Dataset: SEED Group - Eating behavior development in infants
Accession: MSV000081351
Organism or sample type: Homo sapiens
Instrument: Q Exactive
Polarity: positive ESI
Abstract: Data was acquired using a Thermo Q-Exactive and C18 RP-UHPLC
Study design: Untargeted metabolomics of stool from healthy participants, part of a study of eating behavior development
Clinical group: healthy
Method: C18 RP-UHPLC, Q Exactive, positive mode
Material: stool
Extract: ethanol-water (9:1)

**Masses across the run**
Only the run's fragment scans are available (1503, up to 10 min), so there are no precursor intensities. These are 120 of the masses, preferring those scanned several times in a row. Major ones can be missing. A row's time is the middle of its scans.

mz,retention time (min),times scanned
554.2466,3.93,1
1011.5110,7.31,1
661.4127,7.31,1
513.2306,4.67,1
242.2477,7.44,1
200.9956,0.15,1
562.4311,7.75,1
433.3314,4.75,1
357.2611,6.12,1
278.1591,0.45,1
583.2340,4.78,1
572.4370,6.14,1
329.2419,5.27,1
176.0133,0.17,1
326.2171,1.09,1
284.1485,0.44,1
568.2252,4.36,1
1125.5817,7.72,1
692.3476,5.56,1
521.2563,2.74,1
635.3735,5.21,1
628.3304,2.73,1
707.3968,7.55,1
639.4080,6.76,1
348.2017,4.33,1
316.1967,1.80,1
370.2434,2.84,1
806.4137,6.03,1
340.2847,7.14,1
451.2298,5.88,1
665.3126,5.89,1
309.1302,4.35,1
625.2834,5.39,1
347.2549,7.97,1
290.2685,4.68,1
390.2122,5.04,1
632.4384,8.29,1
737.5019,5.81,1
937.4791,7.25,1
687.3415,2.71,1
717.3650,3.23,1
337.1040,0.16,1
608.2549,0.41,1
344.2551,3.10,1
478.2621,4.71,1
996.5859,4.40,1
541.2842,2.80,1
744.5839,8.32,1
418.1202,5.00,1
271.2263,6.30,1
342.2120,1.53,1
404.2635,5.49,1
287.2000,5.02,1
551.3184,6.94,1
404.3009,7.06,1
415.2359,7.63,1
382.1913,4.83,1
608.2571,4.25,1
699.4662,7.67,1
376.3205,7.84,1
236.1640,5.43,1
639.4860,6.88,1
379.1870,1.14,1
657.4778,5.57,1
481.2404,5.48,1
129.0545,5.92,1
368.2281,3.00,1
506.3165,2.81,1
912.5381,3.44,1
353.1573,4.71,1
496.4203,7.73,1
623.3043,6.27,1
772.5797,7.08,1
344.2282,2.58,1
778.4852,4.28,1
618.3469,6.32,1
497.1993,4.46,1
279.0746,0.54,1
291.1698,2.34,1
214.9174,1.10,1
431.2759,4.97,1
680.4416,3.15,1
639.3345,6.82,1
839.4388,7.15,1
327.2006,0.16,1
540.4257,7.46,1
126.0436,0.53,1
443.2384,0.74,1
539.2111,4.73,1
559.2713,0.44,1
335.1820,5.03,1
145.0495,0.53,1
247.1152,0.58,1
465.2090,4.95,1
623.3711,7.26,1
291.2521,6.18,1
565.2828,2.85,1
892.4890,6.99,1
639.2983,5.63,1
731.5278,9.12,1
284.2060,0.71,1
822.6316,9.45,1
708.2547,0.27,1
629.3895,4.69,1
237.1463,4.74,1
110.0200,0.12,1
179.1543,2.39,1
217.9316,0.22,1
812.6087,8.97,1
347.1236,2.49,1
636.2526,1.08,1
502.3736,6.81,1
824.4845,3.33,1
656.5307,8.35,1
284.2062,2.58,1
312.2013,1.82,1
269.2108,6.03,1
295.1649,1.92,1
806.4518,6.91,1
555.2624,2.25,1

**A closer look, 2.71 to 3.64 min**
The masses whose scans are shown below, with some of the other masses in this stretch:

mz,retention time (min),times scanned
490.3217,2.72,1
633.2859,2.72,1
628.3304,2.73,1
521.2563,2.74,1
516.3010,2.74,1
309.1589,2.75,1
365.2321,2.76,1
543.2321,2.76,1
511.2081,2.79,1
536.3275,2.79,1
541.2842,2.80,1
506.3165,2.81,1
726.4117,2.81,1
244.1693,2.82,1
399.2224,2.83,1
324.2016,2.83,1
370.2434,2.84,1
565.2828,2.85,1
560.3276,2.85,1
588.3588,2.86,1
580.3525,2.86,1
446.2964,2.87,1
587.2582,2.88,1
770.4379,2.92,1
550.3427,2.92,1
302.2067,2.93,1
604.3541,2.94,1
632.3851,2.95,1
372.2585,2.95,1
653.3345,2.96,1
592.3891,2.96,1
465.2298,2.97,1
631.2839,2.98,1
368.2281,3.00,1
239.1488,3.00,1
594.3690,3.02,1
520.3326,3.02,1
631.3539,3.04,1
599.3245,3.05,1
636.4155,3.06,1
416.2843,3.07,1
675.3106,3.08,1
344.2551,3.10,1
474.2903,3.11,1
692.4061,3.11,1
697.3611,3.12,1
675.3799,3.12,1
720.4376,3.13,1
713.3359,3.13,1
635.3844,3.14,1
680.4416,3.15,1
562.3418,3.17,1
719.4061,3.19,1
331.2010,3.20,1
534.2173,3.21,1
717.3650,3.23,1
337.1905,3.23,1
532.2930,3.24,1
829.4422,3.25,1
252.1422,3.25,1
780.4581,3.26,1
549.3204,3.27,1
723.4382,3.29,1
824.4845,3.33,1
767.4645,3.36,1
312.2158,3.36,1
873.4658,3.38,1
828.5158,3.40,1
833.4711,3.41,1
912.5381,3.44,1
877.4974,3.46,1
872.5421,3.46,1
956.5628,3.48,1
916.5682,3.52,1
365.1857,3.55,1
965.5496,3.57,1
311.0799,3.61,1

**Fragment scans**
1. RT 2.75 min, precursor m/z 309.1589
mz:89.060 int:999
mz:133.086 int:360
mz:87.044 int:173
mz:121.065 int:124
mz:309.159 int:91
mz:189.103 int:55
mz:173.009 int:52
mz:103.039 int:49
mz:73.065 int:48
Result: Small ions: 89.060 C4H9O2+, 87.044 C4H7O2+. Commonly read as 89.060 (polyethylene glycol unit), though other structures fit. No formula scored well. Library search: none.

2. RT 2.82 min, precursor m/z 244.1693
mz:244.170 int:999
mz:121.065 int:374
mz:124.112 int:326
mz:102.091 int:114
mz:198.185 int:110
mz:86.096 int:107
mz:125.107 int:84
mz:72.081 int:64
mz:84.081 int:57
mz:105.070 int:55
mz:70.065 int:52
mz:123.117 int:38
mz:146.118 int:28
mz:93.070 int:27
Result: C16H22NO+; most likely C16H21NO as [M+H]+. No structure assigned.
Fragment ions: 244.170 C16H22NO+ (precursor); 124.112 C8H14N+; 123.117 C9H15+; 121.065 C8H9O+; 105.070 C8H9+; 102.091 C5H12NO+; 93.070 C7H9+; 86.096 C5H12N+; 84.081 C5H10N+; 72.081 C4H10N+; 70.065 C4H8N+

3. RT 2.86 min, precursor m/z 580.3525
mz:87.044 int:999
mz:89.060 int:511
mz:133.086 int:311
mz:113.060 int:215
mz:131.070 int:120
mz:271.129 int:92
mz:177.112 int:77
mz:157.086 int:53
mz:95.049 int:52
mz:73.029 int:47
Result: Best ion formula, uncertain: C24H54NO14+.
Chance of each structure for C24H50O14 [M+NH4]+: OCCOCCOCCOCCOCCOCCOCCOCCOCCOCCOCCOCCOO (20%); OCCOCCOCCOCCOCCOCCOOCCOCCOCCOCCOCCOCCO (4%); none of these (76%)
Fragment ions: 177.112 C8H17O4+; 157.086 C8H13O3+; 131.070 C6H11O3+; 113.060 C6H9O2+; 95.049 C6H7O+; 89.060 C4H9O2+; 87.044 C4H7O2+; 73.029 C3H5O2+

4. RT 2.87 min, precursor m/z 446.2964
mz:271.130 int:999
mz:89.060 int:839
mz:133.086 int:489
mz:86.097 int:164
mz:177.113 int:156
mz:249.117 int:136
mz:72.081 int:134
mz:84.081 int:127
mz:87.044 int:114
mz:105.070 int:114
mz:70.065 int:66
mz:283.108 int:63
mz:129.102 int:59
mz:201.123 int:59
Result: C19H44NO10+; most likely C19H40O10 as [M+NH4]+. No structure assigned. This scan alone may not settle the call.
Chance of each structure for C19H40O10 [M+NH4]+: CC(O)COCCOCCOCCOCCOCCOCCOCCOCCO (19%); CC(CO)OCCOCCOCCOCCOCCOCCOCCOCCO (in silico) (7%); nonaethylene glycol monomethyl ether, COCCOCCOCCOCCOCCOCCOCCOCCOCCO (5%); OCCCOCCOCCOCCOCCOCCOCCOCCOCCO (in silico) (3%); none of these (66%)
Fragment ions: 177.113 C8H17O4+; 105.070 C8H9+; 89.060 C4H9O2+; 87.044 C4H7O2+

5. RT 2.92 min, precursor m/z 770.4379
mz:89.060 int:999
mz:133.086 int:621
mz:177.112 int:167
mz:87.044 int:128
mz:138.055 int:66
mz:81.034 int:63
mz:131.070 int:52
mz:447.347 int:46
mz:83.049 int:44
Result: Small ions: 89.060 C4H9O2+, 87.044 C4H7O2+. Commonly read as 89.060 (polyethylene glycol unit), though other structures fit. No formula scored well. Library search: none.

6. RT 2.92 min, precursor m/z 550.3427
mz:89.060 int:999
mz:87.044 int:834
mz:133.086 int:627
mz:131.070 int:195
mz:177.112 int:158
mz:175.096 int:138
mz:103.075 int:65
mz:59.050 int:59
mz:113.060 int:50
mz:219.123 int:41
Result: C23H52NO13+; most likely C23H48O13 as [M+NH4]+. No structure assigned.
Fragment ions: 219.123 C10H19O5+; 177.112 C8H17O4+; 175.096 C8H15O4+; 131.070 C6H11O3+; 113.060 C6H9O2+; 103.075 C5H11O2+; 89.060 C4H9O2+; 87.044 C4H7O2+; 59.050 C3H7O+

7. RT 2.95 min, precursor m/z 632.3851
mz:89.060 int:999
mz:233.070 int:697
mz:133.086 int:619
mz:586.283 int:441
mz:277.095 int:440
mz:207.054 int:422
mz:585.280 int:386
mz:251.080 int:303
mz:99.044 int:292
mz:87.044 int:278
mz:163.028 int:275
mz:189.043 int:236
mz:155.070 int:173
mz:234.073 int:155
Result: Best ion formula, uncertain: C28H58NO14+. This spectrum alone may not be enough to confirm it.
Fragment ions: 277.095 C14H15NO5+•; 251.080 C12H13NO5+•; 233.070 C12H11NO4+•; 155.070 C8H11O3+; 99.044 C5H7O2+; 89.060 C4H9O2+; 87.044 C4H7O2+

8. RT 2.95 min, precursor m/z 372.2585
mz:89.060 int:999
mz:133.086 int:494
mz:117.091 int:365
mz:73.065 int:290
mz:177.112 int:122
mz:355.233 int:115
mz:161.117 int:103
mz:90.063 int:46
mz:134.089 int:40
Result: [M+NH4]+ of C16H34O8, probably CCOCCOCCOCCOCCOCCOCCOCCO.
Chance of each structure for C16H34O8 [M+NH4]+: CCOCCOCCOCCOCCOCCOCCOCCO (73%); none of these (27%)
Fragment ions: 355.233 C16H35O8+ (NH3 lost); 177.112 C8H17O4+; 161.117 C8H17O3+ (piece *CCOCCOCCOCC); 117.091 C6H13O2+ (piece *CCOCCOCC); 89.060 C4H9O2+; 73.065 C4H9O+ (piece *CCOCC)

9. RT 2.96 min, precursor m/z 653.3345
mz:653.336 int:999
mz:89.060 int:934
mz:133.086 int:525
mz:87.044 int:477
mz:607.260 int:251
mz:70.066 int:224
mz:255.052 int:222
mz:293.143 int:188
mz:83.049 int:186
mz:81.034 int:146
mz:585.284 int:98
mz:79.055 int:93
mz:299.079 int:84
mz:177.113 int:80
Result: Small ions: 89.060 C4H9O2+, 87.044 C4H7O2+, 83.049 C5H7O+, 81.034 C5H5O+, 79.055 C6H7+, 70.066 C4H8N+. Commonly read as 89.060 (polyethylene glycol unit), 70.066 (proline immonium), though other structures fit. No formula scored well. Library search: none.

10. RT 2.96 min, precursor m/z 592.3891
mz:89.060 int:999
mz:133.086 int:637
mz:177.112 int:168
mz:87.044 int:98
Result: C26H58NO13+; most likely C26H54O13 as [M+NH4]+. No structure assigned.
Chance of each structure for C26H54O13 [M+NH4]+: CCOCCOCCOCCOCCOCCOCCOCCOCCOCCOCCOCCOCCO (43%); OCCOCCOCCOCCOCCOCCCCOCCOCCOCCOCCOCCOCCO (5%); none of these (52%)
Fragment ions: 177.112 C8H17O4+; 89.060 C4H9O2+; 87.044 C4H7O2+

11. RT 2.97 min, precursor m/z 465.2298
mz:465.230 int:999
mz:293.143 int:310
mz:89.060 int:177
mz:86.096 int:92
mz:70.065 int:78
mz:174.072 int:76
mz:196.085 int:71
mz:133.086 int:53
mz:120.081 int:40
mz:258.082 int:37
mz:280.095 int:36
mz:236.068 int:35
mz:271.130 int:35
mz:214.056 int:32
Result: Small ions: 120.081 C8H10N+, 89.060 C4H9O2+, 86.096 C5H12N+, 70.065 C4H8N+. Commonly read as 89.060 (polyethylene glycol unit), 86.096 (leucine or isoleucine immonium), 70.065 (proline immonium), though other structures fit. No formula scored well. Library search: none.

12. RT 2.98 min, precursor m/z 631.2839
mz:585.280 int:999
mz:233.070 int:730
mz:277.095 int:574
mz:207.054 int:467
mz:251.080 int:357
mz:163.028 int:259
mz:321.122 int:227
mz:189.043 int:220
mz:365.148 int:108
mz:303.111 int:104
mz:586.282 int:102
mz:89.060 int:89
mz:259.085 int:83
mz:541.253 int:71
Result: Mass differences fit CH2O2 to 585.280. Small ions: 89.060 C4H9O2+. No formula scored well. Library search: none.

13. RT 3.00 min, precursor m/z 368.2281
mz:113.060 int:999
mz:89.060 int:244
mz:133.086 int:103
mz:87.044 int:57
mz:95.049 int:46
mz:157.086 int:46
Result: Best ion formula, uncertain: C16H34NO8+. Another ion of the same compound would help confirm this.
Fragment ions: 157.086 C8H13O3+; 113.060 C6H9O2+; 95.049 C6H7O+; 89.060 C4H9O2+; 87.044 C4H7O2+

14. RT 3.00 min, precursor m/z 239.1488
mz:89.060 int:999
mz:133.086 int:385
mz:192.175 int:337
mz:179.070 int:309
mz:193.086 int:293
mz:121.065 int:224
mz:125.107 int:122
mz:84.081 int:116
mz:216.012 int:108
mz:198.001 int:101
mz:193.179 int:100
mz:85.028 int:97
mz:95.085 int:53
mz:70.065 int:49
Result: Small ions: 125.107 C7H13N2+, 89.060 C4H9O2+, 84.081 C5H10N+. Commonly read as 89.060 (polyethylene glycol unit), though other structures fit. No formula scored well. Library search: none.

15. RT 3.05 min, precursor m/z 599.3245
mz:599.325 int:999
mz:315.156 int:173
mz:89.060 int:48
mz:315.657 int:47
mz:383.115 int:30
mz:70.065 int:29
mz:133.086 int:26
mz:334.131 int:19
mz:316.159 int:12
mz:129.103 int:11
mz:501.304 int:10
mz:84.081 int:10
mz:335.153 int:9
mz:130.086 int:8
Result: Small ions: 129.103 C6H13N2O+, 89.060 C4H9O2+, 84.081 C5H10N+, 70.065 C4H8N+. Commonly read as 89.060 (polyethylene glycol unit), 70.065 (proline immonium), though other structures fit. No formula scored well. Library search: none.

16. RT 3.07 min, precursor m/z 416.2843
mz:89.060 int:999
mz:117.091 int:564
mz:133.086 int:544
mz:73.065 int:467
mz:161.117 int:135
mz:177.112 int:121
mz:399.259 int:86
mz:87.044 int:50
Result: [M+NH4]+ of C18H38O9, probably 3,6,9,12,15,18,21,24-octaoxahexacosan-1-ol, CCOCCOCCOCCOCCOCCOCCOCCOCCO.
Chance of each structure for C18H38O9 [M+NH4]+: 3,6,9,12,15,18,21,24-octaoxahexacosan-1-ol, CCOCCOCCOCCOCCOCCOCCOCCOCCO (74%); none of these (26%)
Fragment ions: 399.259 C18H39O9+ (NH3 lost); 177.112 C8H17O4+; 161.117 C8H17O3+ (piece *CCOCCOCCOCC); 117.091 C6H13O2+ (piece *CCOCCOCC); 89.060 C4H9O2+; 87.044 C4H7O2+; 73.065 C4H9O+ (piece *CCOCC)

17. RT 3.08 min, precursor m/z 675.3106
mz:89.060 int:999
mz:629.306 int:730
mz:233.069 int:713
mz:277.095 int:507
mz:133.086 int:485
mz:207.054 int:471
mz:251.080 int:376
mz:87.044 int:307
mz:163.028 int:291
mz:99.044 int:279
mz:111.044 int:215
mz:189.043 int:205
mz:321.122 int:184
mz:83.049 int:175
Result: Mass differences fit CH2O2 to 629.306. Small ions: 89.060 C4H9O2+, 87.044 C4H7O2+. Commonly read as 89.060 (polyethylene glycol unit), though other structures fit. No formula scored well. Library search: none.

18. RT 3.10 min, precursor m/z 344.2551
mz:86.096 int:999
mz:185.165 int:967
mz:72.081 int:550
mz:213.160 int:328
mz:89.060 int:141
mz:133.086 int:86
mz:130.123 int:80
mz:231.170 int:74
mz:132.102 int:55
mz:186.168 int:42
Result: C17H34N3O4+; most likely C17H33N3O4 as [M+H]+. No structure assigned. Class: Polypeptides.
Chance of each structure for C17H33N3O4 [M+H]+: Val-Ile-Ile, CCC(C)C(NC(=O)C(NC(=O)C(N)C(C)C)C(C)CC)C(=O)O (6%); Val-Ile-Leu, CCC(C)C(NC(=O)C(N)C(C)C)C(=O)NC(CC(C)C)C(=O)O (4%); Val-Leu-Ile, CCC(C)C(NC(=O)C(CC(C)C)NC(=O)C(N)C(C)C)C(=O)O (3%); none of these (87%)
Fragment ions: 231.170 C11H23N2O3+; 213.160 C11H21N2O2+; 185.165 C10H21N2O+; 132.102 C6H14NO2+; 130.123 C7H16NO+; 86.096 C5H12N+; 72.081 C4H10N+

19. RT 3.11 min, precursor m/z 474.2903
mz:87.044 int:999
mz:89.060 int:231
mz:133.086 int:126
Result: C20H44NO11+; most likely C20H40O11 as [M+NH4]+. No structure assigned.
Chance of each structure for C20H40O11 [M+NH4]+: CC(=O)OCCOCCOCCOCCOCCOCCOCCOCCOCCO (in silico) (23%); none of these (77%)
Fragment ions: 89.060 C4H9O2+; 87.044 C4H7O2+

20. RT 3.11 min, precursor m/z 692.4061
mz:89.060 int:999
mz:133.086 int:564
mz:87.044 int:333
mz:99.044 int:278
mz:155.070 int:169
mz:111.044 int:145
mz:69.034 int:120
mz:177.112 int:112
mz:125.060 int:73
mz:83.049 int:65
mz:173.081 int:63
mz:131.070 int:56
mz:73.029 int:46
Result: C30H62NO16+; most likely C30H58O16 as [M+NH4]+. No structure assigned.
Fragment ions: 177.112 C8H17O4+; 173.081 C8H13O4+; 155.070 C8H11O3+; 131.070 C6H11O3+; 125.060 C7H9O2+; 111.044 C6H7O2+; 99.044 C5H7O2+; 89.060 C4H9O2+; 87.044 C4H7O2+; 83.049 C5H7O+; 73.029 C3H5O2+; 69.034 C4H5O+

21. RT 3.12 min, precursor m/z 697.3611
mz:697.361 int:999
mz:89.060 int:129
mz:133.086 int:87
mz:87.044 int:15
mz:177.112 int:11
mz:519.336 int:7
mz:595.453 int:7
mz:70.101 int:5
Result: Comes out with scan 20, and the two masses fit one molecule, C30H58O16, as [M+NH4]+ there and [M+Na]+ here. From this scan alone: Best ion formula, uncertain: C32H57O16+. This scan alone may not settle the call.
Fragment ions: 697.361 C32H57O16+ (precursor); 177.112 C8H17O4+; 89.060 C4H9O2+; 87.044 C4H7O2+

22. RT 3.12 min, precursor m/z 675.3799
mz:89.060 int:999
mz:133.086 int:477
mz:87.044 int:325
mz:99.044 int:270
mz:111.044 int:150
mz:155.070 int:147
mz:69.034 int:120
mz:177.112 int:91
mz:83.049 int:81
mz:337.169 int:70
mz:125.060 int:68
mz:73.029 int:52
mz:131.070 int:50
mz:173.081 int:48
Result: Comes out with scan 20, and together they fit one molecule, C30H58O16, as [M+NH4]+ there and [M+H]+ here. So this ion is probably C30H59O16+.
Fragment ions: 177.112 C8H17O4+; 173.081 C8H13O4+; 155.070 C8H11O3+; 131.070 C6H11O3+; 125.060 C7H9O2+; 111.044 C6H7O2+; 99.044 C5H7O2+; 89.060 C4H9O2+; 87.044 C4H7O2+; 83.049 C5H7O+; 73.029 C3H5O2+; 69.034 C4H5O+

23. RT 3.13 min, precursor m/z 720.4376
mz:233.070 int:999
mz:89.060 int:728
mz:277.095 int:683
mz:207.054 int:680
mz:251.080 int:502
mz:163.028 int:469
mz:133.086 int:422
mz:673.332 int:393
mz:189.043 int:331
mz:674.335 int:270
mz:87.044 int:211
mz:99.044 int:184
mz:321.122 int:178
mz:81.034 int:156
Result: Small ions: 89.060 C4H9O2+, 87.044 C4H7O2+. Commonly read as 89.060 (polyethylene glycol unit), though other structures fit. No formula scored well. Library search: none.

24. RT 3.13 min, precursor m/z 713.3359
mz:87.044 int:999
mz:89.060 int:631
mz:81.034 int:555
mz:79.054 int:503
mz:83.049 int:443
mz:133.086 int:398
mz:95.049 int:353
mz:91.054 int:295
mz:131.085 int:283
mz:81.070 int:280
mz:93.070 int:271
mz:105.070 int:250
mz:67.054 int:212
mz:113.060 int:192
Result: Appears at about the same time as scan 20, and the two masses fit one molecule, C30H58O16, as [M+NH4]+ there and [M+K]+ here. The ion is then C30H58KO16+.
Fragment ions: 131.085 C10H11+; 113.060 C6H9O2+; 105.070 C8H9+; 95.049 C6H7O+; 93.070 C7H9+; 91.054 C7H7+; 89.060 C4H9O2+; 87.044 C4H7O2+; 83.049 C5H7O+; 81.070 C6H9+; 81.034 C5H5O+; 79.054 C6H7+; 67.054 C5H7+

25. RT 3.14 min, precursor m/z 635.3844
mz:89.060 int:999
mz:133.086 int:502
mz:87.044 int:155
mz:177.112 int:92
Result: [M+H]+ of C28H58O15, probably HO-PEG14-OH, OCCOCCOCCOCCOCCOCCOCCOCCOCCOCCOCCOCCOCCOCCO.
Chance of each structure for C28H58O15 [M+H]+: HO-PEG14-OH, OCCOCCOCCOCCOCCOCCOCCOCCOCCOCCOCCOCCOCCOCCO (83%); none of these (17%)
Fragment ions: 177.112 C8H17O4+ (piece *CCOCCOCCOCCO); 89.060 C4H9O2+ (piece *CCOCCO); 87.044 C4H7O2+

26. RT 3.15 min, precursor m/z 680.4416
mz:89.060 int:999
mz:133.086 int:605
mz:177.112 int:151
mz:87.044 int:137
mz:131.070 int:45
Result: C30H66NO15+; most likely C30H62O15 as [M+NH4]+. No structure assigned.
Chance of each structure for C30H62O15 [M+NH4]+: CCOCCOCCOCCOCCOCCOCCOCCOCCOCCOCCOCCOCCOCCOCCO (43%); OCCOCCOCCOCCOCCOCCOCCCCOCCOCCOCCOCCOCCOCCOCCO (17%); none of these (40%)
Fragment ions: 177.112 C8H17O4+; 131.070 C6H11O3+; 89.060 C4H9O2+; 87.044 C4H7O2+

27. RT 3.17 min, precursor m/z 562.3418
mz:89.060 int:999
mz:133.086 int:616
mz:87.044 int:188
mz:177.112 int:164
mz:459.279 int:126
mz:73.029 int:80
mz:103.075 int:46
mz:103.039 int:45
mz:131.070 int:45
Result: C24H52NO13+; most likely C24H48O13 as [M+NH4]+. No structure assigned.
Chance of each structure for C24H48O13 [M+NH4]+: COC(=O)CCOCCOCCOCCOCCOCCOCCOCCOCCOCCOCCO (40%); O=C(O)CCCOCCOCCOCCOCCOCCOCCOCCOCCOCCOCCO (in silico) (4%); none of these (56%)
Fragment ions: 459.279 C20H43O11+; 177.112 C8H17O4+; 131.070 C6H11O3+; 103.075 C5H11O2+; 103.039 C4H7O3+; 89.060 C4H9O2+; 87.044 C4H7O2+; 73.029 C3H5O2+

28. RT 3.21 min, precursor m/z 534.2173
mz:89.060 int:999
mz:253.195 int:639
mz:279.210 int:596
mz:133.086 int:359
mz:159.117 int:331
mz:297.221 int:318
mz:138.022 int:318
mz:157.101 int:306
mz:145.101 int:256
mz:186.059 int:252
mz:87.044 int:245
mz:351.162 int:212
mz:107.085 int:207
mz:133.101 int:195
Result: Small ions: 159.117 C12H15+, 157.101 C12H13+, 145.101 C11H13+, 107.085 C8H11+, 89.060 C4H9O2+, 87.044 C4H7O2+. Commonly read as 89.060 (polyethylene glycol unit), though other structures fit. No formula scored well. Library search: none.

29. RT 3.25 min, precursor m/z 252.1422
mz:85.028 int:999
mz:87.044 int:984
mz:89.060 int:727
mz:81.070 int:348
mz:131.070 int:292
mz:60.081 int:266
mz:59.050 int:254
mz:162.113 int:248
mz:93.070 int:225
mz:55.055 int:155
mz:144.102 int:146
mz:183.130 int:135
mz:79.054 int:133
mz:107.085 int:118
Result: Small ions: 107.085 C8H11+, 93.070 C7H9+, 89.060 C4H9O2+, 87.044 C4H7O2+, 81.070 C6H9+, 79.054 C6H7+, 60.081 C3H10N+, 59.050 C3H7O+, 55.055 C4H7+. Commonly read as 89.060 (polyethylene glycol unit), though other structures fit. No formula scored well. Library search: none.

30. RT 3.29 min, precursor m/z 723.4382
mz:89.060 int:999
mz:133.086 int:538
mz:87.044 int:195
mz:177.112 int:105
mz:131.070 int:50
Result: C32H66O17, seen as [M+H]+; assigned to HO-PEG16-OH, OCCOCCOCCOCCOCCOCCOCCOCCOCCOCCOCCOCCOCCOCCOCCOCCO.
Chance of each structure for C32H66O17 [M+H]+: HO-PEG16-OH, OCCOCCOCCOCCOCCOCCOCCOCCOCCOCCOCCOCCOCCOCCOCCOCCO (95%); none of these (5%)
Fragment ions: 177.112 C8H17O4+ (piece *CCOCCOCCOCCO); 131.070 C6H11O3+; 89.060 C4H9O2+ (piece *CCOCCO); 87.044 C4H7O2+

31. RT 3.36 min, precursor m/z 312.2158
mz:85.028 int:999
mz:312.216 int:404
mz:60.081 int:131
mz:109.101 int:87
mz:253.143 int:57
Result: CAR 10:2, C17H29NO4, [M+H]+; acylcarnitine by its class-specific fragments. Double-bond position and branching are not determined.
Fragment ions: 312.216 C17H30NO4+ (precursor); 253.143 C14H21O4+ (C3H9N lost); 109.101 C8H13+; 85.028 C4H5O2+; 60.081 C3H10N+

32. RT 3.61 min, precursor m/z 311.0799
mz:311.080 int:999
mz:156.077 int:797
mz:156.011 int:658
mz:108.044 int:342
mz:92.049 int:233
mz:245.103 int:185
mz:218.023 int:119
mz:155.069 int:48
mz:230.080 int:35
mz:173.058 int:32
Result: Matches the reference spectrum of Sulfadimethoxine. Formula C12H14N4O4S, ion [M+H]+, structure COc1cc(NS(=O)(=O)c2ccc(N)cc2)nc(OC)n1. The isomer Sulfadoxine (COc1ncnc(NS(=O)(=O)c2ccc(N)cc2)c1OC) fits about as well.
Fragment ions: 311.080 C12H15N4O4S+ (precursor); 245.103 C12H13N4O2+ (H2O2S lost); 218.023 C6H8N3O4S+ (C6H7N lost); 156.077 C6H10N3O2+; 156.011 C6H6NO2S+; 108.044 C6H6NO+; 92.049 C6H6N+

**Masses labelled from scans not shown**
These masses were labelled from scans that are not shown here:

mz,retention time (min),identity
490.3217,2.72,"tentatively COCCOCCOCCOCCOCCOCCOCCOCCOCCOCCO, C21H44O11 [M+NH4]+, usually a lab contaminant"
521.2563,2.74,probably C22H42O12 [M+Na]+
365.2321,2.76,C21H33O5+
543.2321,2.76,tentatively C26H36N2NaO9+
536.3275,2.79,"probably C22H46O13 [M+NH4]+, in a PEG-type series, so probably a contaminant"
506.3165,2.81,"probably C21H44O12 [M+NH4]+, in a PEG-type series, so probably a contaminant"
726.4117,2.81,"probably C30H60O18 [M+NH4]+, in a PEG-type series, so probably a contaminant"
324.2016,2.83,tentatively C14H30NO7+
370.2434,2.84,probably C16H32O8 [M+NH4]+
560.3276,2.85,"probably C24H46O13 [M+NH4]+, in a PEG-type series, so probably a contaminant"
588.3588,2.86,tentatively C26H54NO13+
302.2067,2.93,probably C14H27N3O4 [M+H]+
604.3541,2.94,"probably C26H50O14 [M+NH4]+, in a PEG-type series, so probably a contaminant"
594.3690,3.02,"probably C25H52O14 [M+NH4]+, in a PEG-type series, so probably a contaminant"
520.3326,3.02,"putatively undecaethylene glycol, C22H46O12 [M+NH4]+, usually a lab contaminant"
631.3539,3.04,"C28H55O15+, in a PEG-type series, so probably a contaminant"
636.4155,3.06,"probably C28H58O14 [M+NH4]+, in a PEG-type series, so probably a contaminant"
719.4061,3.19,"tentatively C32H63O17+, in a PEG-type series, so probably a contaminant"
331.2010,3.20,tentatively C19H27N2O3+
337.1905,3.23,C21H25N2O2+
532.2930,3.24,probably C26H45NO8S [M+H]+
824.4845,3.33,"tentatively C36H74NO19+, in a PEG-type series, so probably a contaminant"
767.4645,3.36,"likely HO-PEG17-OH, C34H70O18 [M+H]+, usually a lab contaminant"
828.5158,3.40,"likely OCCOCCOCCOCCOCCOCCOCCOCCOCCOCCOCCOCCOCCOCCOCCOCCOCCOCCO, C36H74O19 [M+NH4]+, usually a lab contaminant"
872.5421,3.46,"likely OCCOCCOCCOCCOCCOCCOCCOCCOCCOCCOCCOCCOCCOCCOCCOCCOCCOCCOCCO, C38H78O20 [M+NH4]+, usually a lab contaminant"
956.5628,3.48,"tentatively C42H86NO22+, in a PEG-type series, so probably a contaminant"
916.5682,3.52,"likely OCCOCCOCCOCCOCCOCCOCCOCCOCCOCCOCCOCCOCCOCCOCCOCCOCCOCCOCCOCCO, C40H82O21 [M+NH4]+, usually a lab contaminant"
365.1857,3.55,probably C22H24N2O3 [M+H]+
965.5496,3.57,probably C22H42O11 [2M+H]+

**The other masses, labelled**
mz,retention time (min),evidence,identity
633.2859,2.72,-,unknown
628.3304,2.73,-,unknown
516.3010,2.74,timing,probably [M+NH4]+ of the molecule that gives 521.2563 (C22H42O12)
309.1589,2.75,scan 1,unknown
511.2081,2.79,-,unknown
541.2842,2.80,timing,"probably [M+Na]+ of the molecule that gives 536.3275 (C22H46O13), in a PEG-type series, so probably a contaminant"
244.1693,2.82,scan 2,probably C16H21NO [M+H]+
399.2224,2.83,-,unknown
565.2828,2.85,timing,"probably [M+Na]+ of the molecule that gives 560.3276 (C24H46O13), in a PEG-type series, so probably a contaminant"
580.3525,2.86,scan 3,"tentatively C24H54NO14+, in a PEG-type series, so probably a contaminant"
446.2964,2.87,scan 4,"probably C19H40O10 [M+NH4]+, in a PEG-type series, so probably a contaminant"
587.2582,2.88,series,"probably an ethoxylated polymer, one of a series with steps of C2H4O"
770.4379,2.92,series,"probably an ethoxylated polymer, one of a series with steps of C2H4O"
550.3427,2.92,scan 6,"probably C23H48O13 [M+NH4]+, in a PEG-type series, so probably a contaminant"
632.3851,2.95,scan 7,tentatively C28H58NO14+
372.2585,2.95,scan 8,"likely CCOCCOCCOCCOCCOCCOCCOCCO, C16H34O8 [M+NH4]+, usually a lab contaminant"
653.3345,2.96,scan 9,unknown
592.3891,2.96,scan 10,"probably C26H54O13 [M+NH4]+, in a PEG-type series, so probably a contaminant"
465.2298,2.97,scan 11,unknown
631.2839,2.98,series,"probably an ethoxylated polymer, one of a series with steps of C2H4O"
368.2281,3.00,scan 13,tentatively C16H34NO8+
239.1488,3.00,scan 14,unknown
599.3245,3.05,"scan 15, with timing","probably [M+Na]+ of the molecule that gives 594.3690 (C25H52O14), in a PEG-type series, so probably a contaminant"
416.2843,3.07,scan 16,"likely 3,6,9,12,15,18,21,24-octaoxahexacosan-1-ol, C18H38O9 [M+NH4]+, usually a lab contaminant"
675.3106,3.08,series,"probably an ethoxylated polymer, one of a series with steps of C2H4O"
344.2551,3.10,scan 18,probably C17H33N3O4 [M+H]+
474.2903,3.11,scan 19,probably C20H40O11 [M+NH4]+
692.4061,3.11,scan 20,"probably C30H58O16 [M+NH4]+, in a PEG-type series, so probably a contaminant"
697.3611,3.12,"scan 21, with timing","tentatively C32H57O16+, though it may just be [M+Na]+ of the molecule that gives 692.4061 (C30H58O16)"
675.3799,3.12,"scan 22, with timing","probably [M+H]+ of the molecule that gives 692.4061 (C30H58O16), in a PEG-type series, so probably a contaminant"
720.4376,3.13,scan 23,unknown
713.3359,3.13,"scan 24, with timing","probably [M+K]+ of the molecule that gives 692.4061 (C30H58O16), in a PEG-type series, so probably a contaminant"
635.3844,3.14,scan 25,"likely HO-PEG14-OH, C28H58O15 [M+H]+, usually a lab contaminant"
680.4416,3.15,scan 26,"probably C30H62O15 [M+NH4]+, in a PEG-type series, so probably a contaminant"
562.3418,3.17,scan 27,probably C24H48O13 [M+NH4]+
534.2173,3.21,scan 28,unknown
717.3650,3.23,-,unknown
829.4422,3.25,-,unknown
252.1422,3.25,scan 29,unknown
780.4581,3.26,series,"probably an ethoxylated polymer, one of a series with steps of C2H4O"
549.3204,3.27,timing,probably [M+NH4]+ of the molecule that gives 532.2930 (C26H45NO8S)
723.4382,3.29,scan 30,"HO-PEG16-OH, C32H66O17 [M+H]+, usually a lab contaminant"
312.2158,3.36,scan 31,"CAR 10:2, C17H29NO4 [M+H]+"
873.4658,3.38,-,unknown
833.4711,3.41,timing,"probably [M+Na]+ of the molecule that gives 828.5158 (C36H74O19), usually a lab contaminant"
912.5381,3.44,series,"probably an ethoxylated polymer, one of a series with steps of C2H4O"
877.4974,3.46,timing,"probably [M+Na]+ of the molecule that gives 872.5421 (C38H78O20), usually a lab contaminant"
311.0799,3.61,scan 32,"putatively Sulfadimethoxine or an isomer, C12H14N4O4S [M+H]+, often an added standard"

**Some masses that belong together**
- At 2.74 min, 2 masses probably come from one molecule, C22H42O12: 521.2563 [M+Na]+ and 516.3010 [M+NH4]+.
- At 2.79 min, 2 masses probably come from one molecule, C22H46O13, in a PEG-type series, so probably a contaminant: 536.3275 [M+NH4]+ and 541.2842 [M+Na]+.
- At 2.85 min, 2 masses probably come from one molecule, C24H46O13, in a PEG-type series, so probably a contaminant: 560.3276 [M+NH4]+ and 565.2828 [M+Na]+.
- At 3.02 min, 2 masses probably come from one molecule, C25H52O14, in a PEG-type series, so probably a contaminant: 594.3690 [M+NH4]+ and 599.3245 [M+Na]+.
- At 3.11 min, 3 masses probably come from one molecule, C30H58O16, in a PEG-type series, so probably a contaminant: 692.4061 [M+NH4]+, 675.3799 [M+H]+ and 713.3359 [M+K]+.
- At 3.24 min, 2 masses probably come from one molecule, C26H45NO8S: 532.2930 [M+H]+ and 549.3204 [M+NH4]+.
- At 3.40 min, 2 masses probably come from one molecule, likely OCCOCCOCCOCCOCCOCCOCCOCCOCCOCCOCCOCCOCCOCCOCCOCCOCCOCCO (C36H74O19), usually a lab contaminant: 828.5158 [M+NH4]+ and 833.4711 [M+Na]+.
- At 3.46 min, 2 masses probably come from one molecule, likely OCCOCCOCCOCCOCCOCCOCCOCCOCCOCCOCCOCCOCCOCCOCCOCCOCCOCCOCCO (C38H78O20), usually a lab contaminant: 872.5421 [M+NH4]+ and 877.4974 [M+Na]+.